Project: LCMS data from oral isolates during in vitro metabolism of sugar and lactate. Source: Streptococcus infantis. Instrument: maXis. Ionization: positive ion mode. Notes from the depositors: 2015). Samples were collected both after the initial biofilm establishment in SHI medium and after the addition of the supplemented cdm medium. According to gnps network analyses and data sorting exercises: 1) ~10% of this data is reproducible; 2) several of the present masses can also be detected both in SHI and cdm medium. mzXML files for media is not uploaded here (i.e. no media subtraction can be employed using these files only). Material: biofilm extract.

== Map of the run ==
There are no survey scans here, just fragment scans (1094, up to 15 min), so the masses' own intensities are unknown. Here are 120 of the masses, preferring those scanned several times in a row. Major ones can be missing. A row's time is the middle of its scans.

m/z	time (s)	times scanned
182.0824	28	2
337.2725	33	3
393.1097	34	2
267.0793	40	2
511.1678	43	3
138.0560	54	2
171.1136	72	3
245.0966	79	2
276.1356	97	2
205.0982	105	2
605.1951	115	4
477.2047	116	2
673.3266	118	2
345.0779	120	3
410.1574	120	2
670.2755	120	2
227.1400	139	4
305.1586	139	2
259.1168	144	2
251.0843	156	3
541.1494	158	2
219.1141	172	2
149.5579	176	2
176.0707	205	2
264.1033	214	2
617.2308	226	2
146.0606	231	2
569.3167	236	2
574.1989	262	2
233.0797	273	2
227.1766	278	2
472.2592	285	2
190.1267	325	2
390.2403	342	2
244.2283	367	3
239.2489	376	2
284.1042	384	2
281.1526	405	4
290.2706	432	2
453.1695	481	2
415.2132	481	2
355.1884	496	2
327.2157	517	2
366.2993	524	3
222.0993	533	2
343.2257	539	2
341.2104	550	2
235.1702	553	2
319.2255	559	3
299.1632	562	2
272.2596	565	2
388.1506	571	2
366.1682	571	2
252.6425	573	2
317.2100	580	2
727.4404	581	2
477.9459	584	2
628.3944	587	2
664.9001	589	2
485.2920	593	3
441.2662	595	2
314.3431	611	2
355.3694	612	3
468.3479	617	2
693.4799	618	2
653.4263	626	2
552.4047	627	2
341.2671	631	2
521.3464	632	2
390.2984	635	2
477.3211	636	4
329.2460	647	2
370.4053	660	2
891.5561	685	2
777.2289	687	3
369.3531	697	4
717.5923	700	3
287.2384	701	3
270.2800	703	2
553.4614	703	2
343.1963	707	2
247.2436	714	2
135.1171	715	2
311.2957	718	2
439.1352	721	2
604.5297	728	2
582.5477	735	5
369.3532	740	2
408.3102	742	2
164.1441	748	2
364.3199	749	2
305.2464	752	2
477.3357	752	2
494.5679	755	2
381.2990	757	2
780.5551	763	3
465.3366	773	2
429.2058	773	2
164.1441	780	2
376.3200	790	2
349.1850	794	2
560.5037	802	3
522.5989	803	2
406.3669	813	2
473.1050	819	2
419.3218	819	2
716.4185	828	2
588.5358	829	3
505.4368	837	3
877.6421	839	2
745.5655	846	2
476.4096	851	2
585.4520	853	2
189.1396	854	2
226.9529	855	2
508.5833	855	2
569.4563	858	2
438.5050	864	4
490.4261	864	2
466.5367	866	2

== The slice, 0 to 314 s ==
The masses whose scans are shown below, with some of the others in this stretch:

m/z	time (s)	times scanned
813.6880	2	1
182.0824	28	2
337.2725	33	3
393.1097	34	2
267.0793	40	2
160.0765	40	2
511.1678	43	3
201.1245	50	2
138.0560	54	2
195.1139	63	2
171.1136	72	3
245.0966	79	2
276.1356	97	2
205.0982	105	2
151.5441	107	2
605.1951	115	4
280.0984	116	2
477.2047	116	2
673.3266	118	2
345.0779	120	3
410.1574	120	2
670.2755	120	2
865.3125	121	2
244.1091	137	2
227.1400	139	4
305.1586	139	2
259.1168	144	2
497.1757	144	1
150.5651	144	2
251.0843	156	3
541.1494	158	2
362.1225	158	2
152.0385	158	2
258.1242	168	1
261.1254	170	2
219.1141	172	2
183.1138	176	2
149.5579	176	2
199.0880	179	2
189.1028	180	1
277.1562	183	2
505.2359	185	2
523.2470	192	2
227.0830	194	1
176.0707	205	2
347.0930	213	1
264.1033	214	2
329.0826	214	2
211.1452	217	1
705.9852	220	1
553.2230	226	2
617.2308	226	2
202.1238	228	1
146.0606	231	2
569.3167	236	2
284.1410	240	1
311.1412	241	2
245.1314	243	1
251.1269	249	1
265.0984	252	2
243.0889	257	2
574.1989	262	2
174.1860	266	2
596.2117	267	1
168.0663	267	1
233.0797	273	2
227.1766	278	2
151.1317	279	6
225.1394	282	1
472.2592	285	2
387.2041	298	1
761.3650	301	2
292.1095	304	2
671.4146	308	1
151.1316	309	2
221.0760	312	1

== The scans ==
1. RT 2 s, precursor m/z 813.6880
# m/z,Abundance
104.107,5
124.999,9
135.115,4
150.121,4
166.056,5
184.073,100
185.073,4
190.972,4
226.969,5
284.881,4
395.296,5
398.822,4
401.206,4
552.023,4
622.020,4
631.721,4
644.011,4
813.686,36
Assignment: [M+H]+ of SM 42:2;O2, C47H93N2O6P (rule-based lipid annotation). Only the total of carbons and double bonds is known.
Peak formulas, by exact mass:
- 104.107 C5H14NO+
- 395.296 C27H39O2+
- 813.686 precursor

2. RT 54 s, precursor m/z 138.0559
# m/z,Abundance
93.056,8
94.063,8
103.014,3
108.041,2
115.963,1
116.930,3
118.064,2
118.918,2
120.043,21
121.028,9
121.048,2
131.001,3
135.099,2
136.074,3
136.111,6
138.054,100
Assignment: Ion formula C7H8NO2+; adduct and structure open. Likely class: Benzene and substituted derivatives.
Peak formulas, by exact mass:
- 120.043 C7H6NO+
- 121.028 C7H5O2+
- 138.054 precursor

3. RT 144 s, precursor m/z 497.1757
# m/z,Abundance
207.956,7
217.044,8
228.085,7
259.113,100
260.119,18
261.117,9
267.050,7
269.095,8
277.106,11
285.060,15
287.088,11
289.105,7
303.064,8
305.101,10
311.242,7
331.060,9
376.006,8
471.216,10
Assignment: Candidate ion formulas, none certain: C17H29N4O13+, score 0.25.

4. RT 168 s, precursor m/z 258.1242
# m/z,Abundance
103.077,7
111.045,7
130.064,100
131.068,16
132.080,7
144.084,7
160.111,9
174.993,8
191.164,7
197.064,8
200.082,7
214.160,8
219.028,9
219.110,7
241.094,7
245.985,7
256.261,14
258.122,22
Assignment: Tentative composition C14H16N3O2+.
Possible structures for C14H15N3O2 [M+H]+ (probability):
- Indolemycin, CN=C1N=C(O)C(C(C)c2c[nH]c3ccccc23)O1 (23%)
- not listed (77%)
Peak formulas, by exact mass:
- 103.077 C5H11O2+
- 111.045 C6H7O2+
- 130.064 C9H8N+
- 132.080 C9H10N+
- 160.111 C11H14N+
- 200.082 C11H10N3O+
- 219.110 C12H15N2O2+
- 258.122 precursor

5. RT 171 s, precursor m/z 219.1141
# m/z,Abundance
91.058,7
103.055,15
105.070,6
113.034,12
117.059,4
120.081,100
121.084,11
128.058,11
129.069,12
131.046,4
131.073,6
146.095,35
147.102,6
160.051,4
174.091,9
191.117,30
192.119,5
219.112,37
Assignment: C12H15N2O2+; most likely C12H14N2O2 as [M+H]+. No structure assigned. Likely class: Carboxylic acids and derivatives.
Possible structures for C12H14N2O2 [M+H]+ (probability):
- Cyclo(L-Phe-Ala), CC1NC(=O)C(Cc2ccccc2)NC1=O (52%)
- not listed (48%)
Peak formulas, by exact mass:
- 103.055 C8H7+
- 105.070 C8H9+
- 113.034 C4H5N2O2+
- 120.081 C8H10N+
- 129.069 C10H9+
- 146.095 C10H12N+
- 174.091 C11H12NO+
- 191.117 C11H15N2O+
- 219.112 precursor

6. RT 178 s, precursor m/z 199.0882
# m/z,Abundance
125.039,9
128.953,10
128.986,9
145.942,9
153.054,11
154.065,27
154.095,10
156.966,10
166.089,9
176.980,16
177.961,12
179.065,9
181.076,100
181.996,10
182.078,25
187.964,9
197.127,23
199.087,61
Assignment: C12H11N2O+; most likely C12H10N2O as [M+H]+. No structure assigned.
Possible structures for C12H10N2O [M+H]+ (probability):
- 4-Nitrosodiphenylamine, O=Nc1ccc(Nc2ccccc2)cc1 (24%)
- not listed (76%)
Peak formulas, by exact mass:
- 154.065 C11H8N+
- 181.076 C12H9N2+
- 199.087 precursor

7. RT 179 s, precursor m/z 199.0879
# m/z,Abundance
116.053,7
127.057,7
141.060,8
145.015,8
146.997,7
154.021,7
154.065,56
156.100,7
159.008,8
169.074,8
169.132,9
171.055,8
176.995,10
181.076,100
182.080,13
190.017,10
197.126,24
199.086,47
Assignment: C12H11N2O+; most likely C12H10N2O as [M+H]+. No structure assigned.
Possible structures for C12H10N2O [M+H]+ (probability):
- 4-Nitrosodiphenylamine, O=Nc1ccc(Nc2ccccc2)cc1 (24%)
- 2-hydroxy-1-methylpyrido[3,4-b]indole, Cc1c2nc3ccccc3c-2ccn1O (8%)
- not listed (68%)
Peak formulas, by exact mass:
- 154.065 C11H8N+
- 169.074 C11H9N2+
- 171.055 C10H7N2O+
- 181.076 C12H9N2+
- 199.086 precursor

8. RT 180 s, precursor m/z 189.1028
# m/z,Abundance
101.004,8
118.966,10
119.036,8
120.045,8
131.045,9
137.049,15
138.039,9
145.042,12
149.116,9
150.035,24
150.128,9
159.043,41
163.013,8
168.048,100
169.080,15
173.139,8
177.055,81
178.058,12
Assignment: Unassigned.

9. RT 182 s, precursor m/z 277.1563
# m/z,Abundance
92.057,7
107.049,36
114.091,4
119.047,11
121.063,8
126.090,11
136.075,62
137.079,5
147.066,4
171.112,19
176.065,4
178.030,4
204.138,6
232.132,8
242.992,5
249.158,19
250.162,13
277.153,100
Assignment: Ion formula C15H21N2O3+; adduct and structure open. Likely class: Carboxylic acids and derivatives.
Peak formulas, by exact mass:
- 107.049 C7H7O+
- 114.091 C6H12NO+
- 119.047 C8H7O+
- 121.063 C8H9O+
- 126.090 C7H12NO+
- 136.075 C8H10NO+
- 171.112 C8H15N2O2+
- 204.138 C13H18NO+
- 232.132 C14H18NO2+
- 249.158 C14H21N2O2+
- 277.153 precursor

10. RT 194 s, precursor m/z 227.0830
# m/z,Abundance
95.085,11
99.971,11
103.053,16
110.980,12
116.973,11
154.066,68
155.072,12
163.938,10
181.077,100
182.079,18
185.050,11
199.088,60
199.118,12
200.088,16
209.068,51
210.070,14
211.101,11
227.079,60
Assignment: C13H11N2O2+; most likely C13H10N2O2 as [M+H]+. No structure assigned.
Peak formulas, by exact mass:
- 103.053 C8H7+
- 154.066 C11H8N+
- 181.077 C12H9N2+
- 199.088 C12H11N2O+
- 209.068 C13H9N2O+

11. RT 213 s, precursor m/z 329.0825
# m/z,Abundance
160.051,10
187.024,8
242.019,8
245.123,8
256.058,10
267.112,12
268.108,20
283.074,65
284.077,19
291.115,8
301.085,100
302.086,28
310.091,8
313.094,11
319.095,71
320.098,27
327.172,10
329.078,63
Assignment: Losses from the precursor: CO to 301.085, CH2O2 to 283.074.

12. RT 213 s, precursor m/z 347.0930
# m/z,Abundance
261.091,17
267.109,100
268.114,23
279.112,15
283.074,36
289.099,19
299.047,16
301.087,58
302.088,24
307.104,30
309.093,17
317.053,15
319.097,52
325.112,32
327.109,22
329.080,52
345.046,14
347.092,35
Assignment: Tentative composition C21H15O5+. Much of the strong signal is not assigned to this ion.

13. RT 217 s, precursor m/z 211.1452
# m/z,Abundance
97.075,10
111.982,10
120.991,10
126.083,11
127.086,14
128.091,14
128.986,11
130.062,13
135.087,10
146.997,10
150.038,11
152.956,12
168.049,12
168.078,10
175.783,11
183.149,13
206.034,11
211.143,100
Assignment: Tentative composition C11H19N2O2+.

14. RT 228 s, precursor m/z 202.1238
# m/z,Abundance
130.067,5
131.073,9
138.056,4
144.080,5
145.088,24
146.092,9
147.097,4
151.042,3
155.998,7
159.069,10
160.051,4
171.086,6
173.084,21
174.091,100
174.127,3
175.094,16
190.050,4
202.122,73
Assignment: [M+H]+ of C13H15NO; best candidate, uncertain: 6-ethoxy-2,4-dimethylquinoline, CCOc1ccc2nc(C)cc(C)c2c1.
Possible structures for C13H15NO [M+H]+ (probability):
- 6-ethoxy-2,4-dimethylquinoline, CCOc1ccc2nc(C)cc(C)c2c1 (63%)
- not listed (37%)
Peak formulas, by exact mass:
- 130.067 C9H8N+
- 144.080 C10H10N+
- 174.091 C11H12NO+
- 202.122 precursor

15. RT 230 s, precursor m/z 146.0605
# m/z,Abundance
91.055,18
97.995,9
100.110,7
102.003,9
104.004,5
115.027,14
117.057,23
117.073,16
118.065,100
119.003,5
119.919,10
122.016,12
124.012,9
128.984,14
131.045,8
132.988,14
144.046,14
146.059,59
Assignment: Ion formula C9H8NO+; adduct and structure open.
Peak formulas, by exact mass:
- 91.055 C7H7+
- 118.065 C8H8N+
- 146.059 precursor

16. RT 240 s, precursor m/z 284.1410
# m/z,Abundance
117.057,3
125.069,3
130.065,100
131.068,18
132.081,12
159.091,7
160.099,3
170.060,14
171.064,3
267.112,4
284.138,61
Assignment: Tentative: cyclo(L-Trp-L-Pro) (C16H17N3O2, [M+H]+), O=C1NC(Cc2c[nH]c3ccccc23)C(=O)N2CCCC12, or a close isomer. Compound class: Carboxylic acids and derivatives.
Peak formulas, by exact mass:
- 125.069 C6H9N2O+
- 130.065 C9H8N+
- 132.081 C9H10N+
- 159.091 C10H11N2+
- 170.060 C11H8NO+
- 284.138 precursor

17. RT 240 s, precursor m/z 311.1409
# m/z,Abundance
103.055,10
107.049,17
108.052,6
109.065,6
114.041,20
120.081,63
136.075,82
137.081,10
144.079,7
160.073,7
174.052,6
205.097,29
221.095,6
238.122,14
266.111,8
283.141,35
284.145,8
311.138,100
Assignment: C18H19N2O3+; most likely C18H18N2O3 as [M+H]+. No structure assigned.
Possible structures (probability):
- cyclo(L-Tyr-Phe), O=C1NC(Cc2ccc(O)cc2)C(=O)NC1Cc1ccccc1 as [M+H]+ (29%)
- Tyr-Phe, NC(Cc1ccc(O)cc1)C(=O)NC(Cc1ccccc1)C(=O)O as [M+H-H2O]+ (8%)
- not listed (63%)
Peak formulas, by exact mass:
- 103.055 C8H7+
- 107.049 C7H7O+
- 109.065 C7H9O+
- 120.081 C8H10N+
- 136.075 C8H10NO+
- 144.079 C10H10N+
- 205.097 C11H13N2O2+
- 221.095 C16H13O+
- 238.122 C16H16NO+
- 283.141 C17H19N2O2+
- 311.138 precursor

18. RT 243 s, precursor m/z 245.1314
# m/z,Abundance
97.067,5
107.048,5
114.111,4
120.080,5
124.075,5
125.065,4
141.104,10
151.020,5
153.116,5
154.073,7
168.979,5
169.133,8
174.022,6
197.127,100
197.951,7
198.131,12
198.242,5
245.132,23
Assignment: Losses from the precursor: CH4S to 197.127. Candidate ion formulas, none certain: C14H17N2O2+, score 0.31.

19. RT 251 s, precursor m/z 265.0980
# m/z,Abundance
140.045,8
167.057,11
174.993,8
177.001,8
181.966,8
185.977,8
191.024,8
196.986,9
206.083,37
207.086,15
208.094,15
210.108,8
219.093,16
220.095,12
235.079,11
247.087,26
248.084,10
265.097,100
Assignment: Tentative composition C16H13N2O2+.

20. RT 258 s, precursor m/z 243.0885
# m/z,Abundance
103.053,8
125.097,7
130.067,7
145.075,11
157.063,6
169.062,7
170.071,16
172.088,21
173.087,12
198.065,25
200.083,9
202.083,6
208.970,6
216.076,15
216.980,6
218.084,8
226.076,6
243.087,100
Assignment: [M+H]+ of C12H10N4O2; best candidate, uncertain: lumichrome, Cc1cc2nc3[nH]c(=O)[nH]c(=O)c3nc2cc1C. Likely class: Pteridines and derivatives.
Possible structures for C12H10N4O2 [M+H]+ (probability):
- lumichrome, Cc1cc2nc3[nH]c(=O)[nH]c(=O)c3nc2cc1C (62%)
- 9,10-dimethylbenzo[g]pteridine-2,4-dione, Cc1cccc2nc3c(=O)[nH]c(=O)nc-3n(C)c12 (6%)
- 6,10-dimethylbenzo[g]pteridine-2,4-dione, Cc1cccc2c1nc1c(=O)[nH]c(=O)nc-1n2C (3%)
- not listed (29%)
Peak formulas, by exact mass:
- 103.053 C8H7+
- 130.067 C9H8N+
- 145.075 C9H9N2+
- 170.071 C10H8N3+
- 172.088 C10H10N3+
- 198.065 C11H8N3O+
- 200.083 C11H10N3O+
- 216.076 C11H10N3O2+
- 243.087 precursor

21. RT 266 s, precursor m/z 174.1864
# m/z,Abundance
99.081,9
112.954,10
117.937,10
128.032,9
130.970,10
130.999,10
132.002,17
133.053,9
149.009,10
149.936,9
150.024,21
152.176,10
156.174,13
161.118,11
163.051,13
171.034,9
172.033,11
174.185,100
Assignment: Tentative composition C10H24NO+. This scan alone may not settle the call. Much of the strong signal is not assigned to this ion.

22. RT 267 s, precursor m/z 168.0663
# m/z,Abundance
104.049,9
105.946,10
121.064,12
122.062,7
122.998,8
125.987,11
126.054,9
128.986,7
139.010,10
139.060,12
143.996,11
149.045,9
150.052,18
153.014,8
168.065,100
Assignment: C8H10NO3+; most likely C8H9NO3 as [M+H]+. No structure assigned.

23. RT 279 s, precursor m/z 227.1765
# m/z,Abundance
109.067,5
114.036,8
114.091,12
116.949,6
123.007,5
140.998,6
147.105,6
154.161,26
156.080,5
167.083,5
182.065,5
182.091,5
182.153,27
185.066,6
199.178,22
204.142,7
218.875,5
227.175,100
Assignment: Ion formula C12H23N2O2+; adduct and structure open. This scan alone may not settle the call.

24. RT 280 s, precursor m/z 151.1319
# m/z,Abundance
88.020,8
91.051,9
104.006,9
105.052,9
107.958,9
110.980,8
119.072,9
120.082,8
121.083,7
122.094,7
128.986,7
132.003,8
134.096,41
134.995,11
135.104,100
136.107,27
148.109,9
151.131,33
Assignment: Tentative composition C10H16N+. What was isolated is the M+1 isotope of that ion.

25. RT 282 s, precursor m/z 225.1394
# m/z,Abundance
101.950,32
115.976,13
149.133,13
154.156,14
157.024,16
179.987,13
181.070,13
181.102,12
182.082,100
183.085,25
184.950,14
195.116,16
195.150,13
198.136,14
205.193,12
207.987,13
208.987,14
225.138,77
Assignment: Tentative composition C15H17N2+. This scan alone may not settle the call. Much of the strong signal is not assigned to this ion.

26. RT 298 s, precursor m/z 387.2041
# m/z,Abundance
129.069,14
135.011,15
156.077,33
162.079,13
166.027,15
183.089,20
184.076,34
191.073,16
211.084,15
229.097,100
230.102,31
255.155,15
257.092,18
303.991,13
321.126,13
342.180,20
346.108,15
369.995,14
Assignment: Losses from the precursor: CH3NO to 342.180. Candidate ion formulas, none certain: C20H27N4O4+, score 0.10.

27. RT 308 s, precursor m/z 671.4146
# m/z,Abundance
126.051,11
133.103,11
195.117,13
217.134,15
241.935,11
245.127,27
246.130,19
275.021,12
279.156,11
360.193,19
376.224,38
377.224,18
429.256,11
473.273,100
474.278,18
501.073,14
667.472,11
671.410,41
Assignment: C35H55N6O7+; most likely C35H54N6O7 as [M+H]+. No structure assigned. Likely class: Polypeptides. This scan alone may not settle the call.
Possible structures for C35H54N6O7 [M+H]+ (probability):
- CC(C)CC(NC(=O)C(Cc1ccccc1)NC(=O)C1CCCN1C(=O)C1CCCN1C(=O)C(NC(=O)C(N)C(C)C)C(C)C)C(=O)O (46%)
- CCC(C)C(NC(=O)C(Cc1ccccc1)NC(=O)C1CCCN1C(=O)C1CCCN1C(=O)C(NC(=O)C(N)C(C)C)C(C)C)C(=O)O (in silico) (4%)
- not listed (50%)
Peak formulas, by exact mass:
- 195.117 C15H15+
- 217.134 C13H17N2O+
- 245.127 C14H17N2O2+
- 246.130 C11H20NO5+
- 671.410 precursor

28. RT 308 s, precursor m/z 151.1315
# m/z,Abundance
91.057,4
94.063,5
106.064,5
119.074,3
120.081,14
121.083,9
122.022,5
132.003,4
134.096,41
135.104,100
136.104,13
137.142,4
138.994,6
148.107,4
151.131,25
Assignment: Tentative composition C10H16N+. What was isolated is the M+1 isotope of that ion.

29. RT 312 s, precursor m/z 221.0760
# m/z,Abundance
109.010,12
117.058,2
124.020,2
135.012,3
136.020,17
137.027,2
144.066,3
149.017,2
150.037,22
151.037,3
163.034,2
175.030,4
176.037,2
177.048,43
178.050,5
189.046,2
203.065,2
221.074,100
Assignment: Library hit: 2-(4-Morpholinyl)benzothiazole; C11H12N2OS; [M+H]+; c1ccc2sc(N3CCOCC3)nc2c1. Belongs to Organoheterocyclic compounds > Benzothiazoles.
Peak formulas, by exact mass:
- 109.010 C6H5S+
- 124.020 C6H6NS+
- 136.020 C7H6NS+ (*c1nc2ccccc2s1)
- 150.037 C8H8NS+
- 163.034 C8H7N2S+
- 175.030 C9H7N2S+
- 177.048 C9H9N2S+
- 189.046 C10H9N2S+
- 203.065 C11H11N2S+
- 221.074 precursor

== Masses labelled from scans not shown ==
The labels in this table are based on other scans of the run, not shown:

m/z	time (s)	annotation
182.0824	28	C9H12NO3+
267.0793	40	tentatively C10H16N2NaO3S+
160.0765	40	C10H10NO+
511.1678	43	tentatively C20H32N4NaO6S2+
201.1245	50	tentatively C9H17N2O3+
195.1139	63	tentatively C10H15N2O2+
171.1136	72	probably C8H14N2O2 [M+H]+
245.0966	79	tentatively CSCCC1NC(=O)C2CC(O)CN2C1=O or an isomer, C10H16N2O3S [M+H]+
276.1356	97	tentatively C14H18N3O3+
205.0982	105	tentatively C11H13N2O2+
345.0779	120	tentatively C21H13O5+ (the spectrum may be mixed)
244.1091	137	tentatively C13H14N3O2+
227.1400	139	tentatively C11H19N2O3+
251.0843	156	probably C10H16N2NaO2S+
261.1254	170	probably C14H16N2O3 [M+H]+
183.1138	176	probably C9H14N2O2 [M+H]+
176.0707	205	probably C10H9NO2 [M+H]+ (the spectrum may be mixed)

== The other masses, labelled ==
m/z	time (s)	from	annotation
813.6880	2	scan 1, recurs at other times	SM 42:2;O2, C47H93N2O6P [M+H]+ (perhaps background, or a peak's tail)
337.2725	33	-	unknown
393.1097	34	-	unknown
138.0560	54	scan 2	C7H8NO2+
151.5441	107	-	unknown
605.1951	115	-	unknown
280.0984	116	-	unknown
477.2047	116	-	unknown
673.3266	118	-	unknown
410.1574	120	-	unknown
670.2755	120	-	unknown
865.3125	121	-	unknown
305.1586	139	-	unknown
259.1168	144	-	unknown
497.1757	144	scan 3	unknown
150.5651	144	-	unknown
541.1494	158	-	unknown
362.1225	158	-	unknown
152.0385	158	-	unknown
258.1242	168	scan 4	tentatively C14H16N3O2+
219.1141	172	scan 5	probably C12H14N2O2 [M+H]+
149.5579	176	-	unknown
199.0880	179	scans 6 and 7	probably C12H10N2O [M+H]+
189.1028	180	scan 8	unknown
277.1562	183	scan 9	C15H21N2O3+
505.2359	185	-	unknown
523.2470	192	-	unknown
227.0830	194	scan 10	probably C13H10N2O2 [M+H]+
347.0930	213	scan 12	tentatively C21H15O5+ (the spectrum may be mixed)
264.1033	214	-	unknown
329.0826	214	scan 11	unknown
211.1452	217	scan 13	tentatively C11H19N2O2+
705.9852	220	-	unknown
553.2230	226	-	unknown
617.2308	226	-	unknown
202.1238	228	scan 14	tentatively 6-ethoxy-2,4-dimethylquinoline, C13H15NO [M+H]+
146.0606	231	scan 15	C9H8NO+
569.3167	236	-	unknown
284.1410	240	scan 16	tentatively cyclo(L-Trp-L-Pro) or an isomer, C16H17N3O2 [M+H]+
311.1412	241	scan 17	probably C18H18N2O3 [M+H]+
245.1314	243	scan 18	unknown
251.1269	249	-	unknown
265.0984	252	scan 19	tentatively C16H13N2O2+
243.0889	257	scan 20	tentatively lumichrome, C12H10N4O2 [M+H]+
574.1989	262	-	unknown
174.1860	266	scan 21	tentatively C10H24NO+ (the spectrum may be mixed)
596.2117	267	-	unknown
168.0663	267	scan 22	probably C8H9NO3 [M+H]+
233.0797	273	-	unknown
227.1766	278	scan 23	probably C12H23N2O2+
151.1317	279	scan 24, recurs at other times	perhaps an isotope peak of C10H16N+ (perhaps background, or a peak's tail)
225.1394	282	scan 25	tentatively C15H17N2+ (the spectrum may be mixed)
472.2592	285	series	probably an ethoxylated polymer, in a series 44.026 Da apart in neutral mass
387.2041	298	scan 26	unknown
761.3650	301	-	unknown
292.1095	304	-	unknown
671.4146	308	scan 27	probably C35H54N6O7 [M+H]+
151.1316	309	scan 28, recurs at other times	perhaps an isotope peak of C10H16N+ (perhaps background, or a peak's tail)
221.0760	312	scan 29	putatively 2-(4-Morpholinyl)benzothiazole, C11H12N2OS [M+H]+, usually a lab contaminant